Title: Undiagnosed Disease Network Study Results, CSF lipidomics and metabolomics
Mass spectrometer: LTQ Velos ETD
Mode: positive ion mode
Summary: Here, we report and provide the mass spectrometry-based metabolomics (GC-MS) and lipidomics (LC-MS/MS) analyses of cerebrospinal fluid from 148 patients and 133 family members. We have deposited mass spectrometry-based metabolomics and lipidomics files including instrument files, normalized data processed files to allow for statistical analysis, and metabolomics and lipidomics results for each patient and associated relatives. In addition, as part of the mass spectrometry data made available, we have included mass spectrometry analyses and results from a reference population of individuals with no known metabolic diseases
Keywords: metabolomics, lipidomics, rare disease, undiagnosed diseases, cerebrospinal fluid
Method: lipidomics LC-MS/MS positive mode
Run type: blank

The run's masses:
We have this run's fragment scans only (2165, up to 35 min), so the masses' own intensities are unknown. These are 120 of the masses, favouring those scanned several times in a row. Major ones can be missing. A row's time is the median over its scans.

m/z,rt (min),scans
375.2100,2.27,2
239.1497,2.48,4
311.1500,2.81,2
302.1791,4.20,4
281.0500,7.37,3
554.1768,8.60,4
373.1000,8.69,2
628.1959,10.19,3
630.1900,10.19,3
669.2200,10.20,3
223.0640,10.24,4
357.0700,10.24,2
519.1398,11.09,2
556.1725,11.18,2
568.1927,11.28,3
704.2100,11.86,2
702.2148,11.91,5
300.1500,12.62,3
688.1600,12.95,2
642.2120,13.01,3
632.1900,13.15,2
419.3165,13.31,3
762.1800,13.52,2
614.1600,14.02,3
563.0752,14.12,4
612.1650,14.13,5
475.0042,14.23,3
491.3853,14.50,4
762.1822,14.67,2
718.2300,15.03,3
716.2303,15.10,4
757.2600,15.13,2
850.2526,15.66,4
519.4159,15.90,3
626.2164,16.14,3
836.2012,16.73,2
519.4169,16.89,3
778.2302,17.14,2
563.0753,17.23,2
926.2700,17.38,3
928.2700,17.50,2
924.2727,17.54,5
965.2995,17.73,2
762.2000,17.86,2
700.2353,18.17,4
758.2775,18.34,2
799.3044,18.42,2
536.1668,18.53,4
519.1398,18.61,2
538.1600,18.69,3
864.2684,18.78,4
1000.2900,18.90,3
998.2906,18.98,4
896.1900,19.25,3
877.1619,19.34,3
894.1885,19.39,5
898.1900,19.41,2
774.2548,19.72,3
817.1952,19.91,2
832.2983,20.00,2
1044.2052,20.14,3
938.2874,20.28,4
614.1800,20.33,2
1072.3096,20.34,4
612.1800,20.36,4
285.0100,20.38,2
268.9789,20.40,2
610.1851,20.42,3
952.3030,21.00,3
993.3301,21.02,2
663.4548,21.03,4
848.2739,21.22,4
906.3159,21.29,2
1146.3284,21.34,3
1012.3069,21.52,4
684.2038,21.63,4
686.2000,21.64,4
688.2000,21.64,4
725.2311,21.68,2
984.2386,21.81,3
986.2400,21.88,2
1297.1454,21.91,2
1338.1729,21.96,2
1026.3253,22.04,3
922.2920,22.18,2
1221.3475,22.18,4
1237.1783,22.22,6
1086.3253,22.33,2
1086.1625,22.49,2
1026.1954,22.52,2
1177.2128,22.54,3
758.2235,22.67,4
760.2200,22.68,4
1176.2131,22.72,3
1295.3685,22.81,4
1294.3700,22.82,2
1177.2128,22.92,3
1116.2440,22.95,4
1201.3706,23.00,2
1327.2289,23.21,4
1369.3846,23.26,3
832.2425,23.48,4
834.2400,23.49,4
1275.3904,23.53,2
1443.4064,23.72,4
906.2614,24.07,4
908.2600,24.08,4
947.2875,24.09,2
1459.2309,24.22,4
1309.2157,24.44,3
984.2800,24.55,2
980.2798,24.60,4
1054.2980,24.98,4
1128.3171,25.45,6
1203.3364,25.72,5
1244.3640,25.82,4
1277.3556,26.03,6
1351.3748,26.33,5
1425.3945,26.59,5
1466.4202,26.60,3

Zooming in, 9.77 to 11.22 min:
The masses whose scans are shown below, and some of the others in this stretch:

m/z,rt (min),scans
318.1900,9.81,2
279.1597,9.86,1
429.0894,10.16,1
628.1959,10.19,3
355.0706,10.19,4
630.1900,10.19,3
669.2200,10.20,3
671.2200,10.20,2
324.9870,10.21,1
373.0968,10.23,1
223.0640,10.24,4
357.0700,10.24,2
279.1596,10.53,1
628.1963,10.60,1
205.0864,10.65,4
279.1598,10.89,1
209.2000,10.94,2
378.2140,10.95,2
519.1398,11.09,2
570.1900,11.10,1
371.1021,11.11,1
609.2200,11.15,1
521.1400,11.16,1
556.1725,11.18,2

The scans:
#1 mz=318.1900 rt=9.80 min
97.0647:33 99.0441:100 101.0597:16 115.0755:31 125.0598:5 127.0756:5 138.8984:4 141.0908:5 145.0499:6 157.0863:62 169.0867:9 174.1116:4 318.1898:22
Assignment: Likely formula C15H24O6 ([M+NH4]+, ion C15H28NO6+).
Annotated peaks:
  97.0647 = C6H9O+
  99.0441 = C5H7O2+
  101.0597 = C5H9O2+
  115.0755 = C6H11O2+
  125.0598 = C7H9O2+
  127.0756 = C7H11O2+
  141.0908 = C8H13O2+
  145.0499 = C6H9O4+
  157.0863 = C8H13O3+
  169.0867 = C9H13O3+
  318.1898 = C15H28NO6+ precursor

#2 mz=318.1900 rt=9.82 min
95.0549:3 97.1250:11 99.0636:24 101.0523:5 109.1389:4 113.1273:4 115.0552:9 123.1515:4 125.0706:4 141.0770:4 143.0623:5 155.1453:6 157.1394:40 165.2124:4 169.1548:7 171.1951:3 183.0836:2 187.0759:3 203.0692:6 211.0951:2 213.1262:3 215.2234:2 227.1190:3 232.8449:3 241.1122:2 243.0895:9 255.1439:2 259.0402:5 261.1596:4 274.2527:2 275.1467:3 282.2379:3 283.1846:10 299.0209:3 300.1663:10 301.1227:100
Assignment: Composition C15H28NO6+; not identified further. A better scan would help confirm this. Much of the strong signal is not assigned to this ion.

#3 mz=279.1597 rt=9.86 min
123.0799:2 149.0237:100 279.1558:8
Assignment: Likely formula C16H22O4 ([M+H]+, ion C16H23O4+). Class: Benzene and substituted derivatives.
Annotated peaks:
  149.0237 = C8H5O3+
Structure candidates for C16H22O4 [M+H]+, most likely first:
  Dibutyl phthalate, CCCCOC(=O)c1ccccc1C(=O)OCCCC: 0.29
  Octyl hydrogen phthalate, CCCCCCCCOC(=O)c1ccccc1C(=O)O: 0.07
  Diisobutyl phthalate, CC(C)COC(=O)c1ccccc1C(=O)OCC(C)C: 0.06
  something else: 0.58

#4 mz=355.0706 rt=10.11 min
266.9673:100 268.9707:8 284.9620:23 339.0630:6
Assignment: Likely inorganic or metal-containing ion.

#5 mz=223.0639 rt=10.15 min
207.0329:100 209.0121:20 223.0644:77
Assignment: Likely siloxane background ion.

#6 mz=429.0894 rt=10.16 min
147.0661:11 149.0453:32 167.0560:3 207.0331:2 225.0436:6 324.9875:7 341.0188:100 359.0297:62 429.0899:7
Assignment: Likely siloxane background ion.

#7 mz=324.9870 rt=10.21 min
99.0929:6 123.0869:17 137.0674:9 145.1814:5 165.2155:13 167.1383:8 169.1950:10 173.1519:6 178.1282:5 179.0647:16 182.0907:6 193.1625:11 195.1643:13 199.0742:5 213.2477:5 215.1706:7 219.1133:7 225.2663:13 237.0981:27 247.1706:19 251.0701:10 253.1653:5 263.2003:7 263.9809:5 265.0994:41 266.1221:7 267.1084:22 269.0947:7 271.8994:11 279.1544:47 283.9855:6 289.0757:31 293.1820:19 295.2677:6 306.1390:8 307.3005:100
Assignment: Low-mass fragments fit 99.0929 C5H11N2+.

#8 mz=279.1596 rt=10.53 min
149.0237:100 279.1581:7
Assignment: Tentatively Dibutyl phthalate, CCCCOC(=O)c1ccccc1C(=O)OCCCC or a related isomer (C16H22O4, [M+H]+). Class: Benzene and substituted derivatives.
Annotated peaks:
  149.0237 = C8H5O3+
  279.1581 = C16H23O4+ precursor

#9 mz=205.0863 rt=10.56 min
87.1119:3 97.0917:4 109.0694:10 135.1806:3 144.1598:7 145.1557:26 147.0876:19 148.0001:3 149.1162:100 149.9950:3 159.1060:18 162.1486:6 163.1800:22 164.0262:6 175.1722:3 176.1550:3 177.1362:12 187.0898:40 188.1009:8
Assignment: Best ion formula, uncertain: C12H13O3+. A better scan would help confirm this. Much of the strong signal is not assigned to this ion.

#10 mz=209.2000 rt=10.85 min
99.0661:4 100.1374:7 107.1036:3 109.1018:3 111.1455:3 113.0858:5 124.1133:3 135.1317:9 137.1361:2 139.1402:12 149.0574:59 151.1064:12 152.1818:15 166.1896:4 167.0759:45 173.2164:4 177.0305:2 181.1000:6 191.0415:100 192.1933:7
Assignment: Likely siloxane background ion. A better scan would help confirm this.

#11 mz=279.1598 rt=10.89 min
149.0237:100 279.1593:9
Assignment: Tentatively Dibutyl phthalate, CCCCOC(=O)c1ccccc1C(=O)OCCCC or a related isomer (C16H22O4, [M+H]+). Class: Benzene and substituted derivatives.
Annotated peaks:
  149.0237 = C8H5O3+
  279.1593 = C16H23O4+ precursor

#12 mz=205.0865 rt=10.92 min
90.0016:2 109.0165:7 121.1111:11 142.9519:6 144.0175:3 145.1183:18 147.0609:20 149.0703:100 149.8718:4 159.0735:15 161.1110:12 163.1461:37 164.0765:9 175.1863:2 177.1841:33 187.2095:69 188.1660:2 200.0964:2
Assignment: Best ion formula, uncertain: C12H13O3+. A better scan would help confirm this. Much of the strong signal is not assigned to this ion.

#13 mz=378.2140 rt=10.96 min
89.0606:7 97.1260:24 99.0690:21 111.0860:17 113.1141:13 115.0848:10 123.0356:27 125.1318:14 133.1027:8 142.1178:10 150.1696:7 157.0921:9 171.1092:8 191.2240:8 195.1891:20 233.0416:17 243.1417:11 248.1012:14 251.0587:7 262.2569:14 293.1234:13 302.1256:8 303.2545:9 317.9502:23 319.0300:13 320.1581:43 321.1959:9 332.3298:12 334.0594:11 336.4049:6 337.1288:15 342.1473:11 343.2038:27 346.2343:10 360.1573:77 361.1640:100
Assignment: Low-mass fragments fit 125.1318 C9H17+, 89.0606 C4H9O2+.

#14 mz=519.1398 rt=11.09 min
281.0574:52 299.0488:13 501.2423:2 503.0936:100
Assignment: Likely siloxane background ion. A better scan would help confirm this.

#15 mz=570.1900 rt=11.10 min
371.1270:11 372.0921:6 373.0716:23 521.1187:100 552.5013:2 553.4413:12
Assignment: Best ion formula, uncertain: C28H32N3O8S+. A better scan would help confirm this. Much of the strong signal is not assigned to this ion.

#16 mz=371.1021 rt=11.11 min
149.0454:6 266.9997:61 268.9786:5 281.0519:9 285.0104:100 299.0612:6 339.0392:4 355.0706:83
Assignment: Likely siloxane background ion. A better scan would help confirm this.

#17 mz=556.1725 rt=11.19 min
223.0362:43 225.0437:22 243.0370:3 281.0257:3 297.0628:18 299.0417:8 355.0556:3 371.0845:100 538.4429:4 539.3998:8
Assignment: Likely siloxane background ion. A better scan would help confirm this.

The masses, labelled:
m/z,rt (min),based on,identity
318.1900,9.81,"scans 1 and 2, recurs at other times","probably C15H24O6 [M+NH4]+ (perhaps background, or a peak's tail)"
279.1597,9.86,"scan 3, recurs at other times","probably C16H22O4 [M+H]+ (perhaps background, or a peak's tail)"
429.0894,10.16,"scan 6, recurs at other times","probably a siloxane background ion (perhaps background, or a peak's tail)"
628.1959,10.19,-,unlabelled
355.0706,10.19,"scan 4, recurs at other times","probably an inorganic or metal-containing ion (perhaps background, or a peak's tail)"
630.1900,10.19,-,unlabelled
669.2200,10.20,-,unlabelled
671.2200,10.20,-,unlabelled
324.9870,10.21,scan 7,unlabelled
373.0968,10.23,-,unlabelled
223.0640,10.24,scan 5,probably a siloxane background ion
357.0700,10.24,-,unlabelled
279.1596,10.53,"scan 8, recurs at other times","tentatively Dibutyl phthalate or an isomer, C16H22O4 [M+H]+, usually a lab contaminant (perhaps background, or a peak's tail)"
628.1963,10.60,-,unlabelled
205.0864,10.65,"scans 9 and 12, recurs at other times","tentatively C12H13O3+ (the spectrum may be mixed) (perhaps background, or a peak's tail)"
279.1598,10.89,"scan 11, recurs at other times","tentatively Dibutyl phthalate or an isomer, C16H22O4 [M+H]+, usually a lab contaminant (perhaps background, or a peak's tail)"
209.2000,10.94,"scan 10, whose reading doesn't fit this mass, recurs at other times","unlabelled (perhaps background, or a peak's tail)"
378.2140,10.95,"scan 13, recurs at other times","unlabelled (perhaps background, or a peak's tail)"
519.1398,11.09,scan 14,probably a siloxane background ion
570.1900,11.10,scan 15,tentatively C28H32N3O8S+ (the spectrum may be mixed)
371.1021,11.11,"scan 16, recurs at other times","probably a siloxane background ion (perhaps background, or a peak's tail)"
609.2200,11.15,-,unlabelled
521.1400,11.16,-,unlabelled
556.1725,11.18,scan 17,probably a siloxane background ion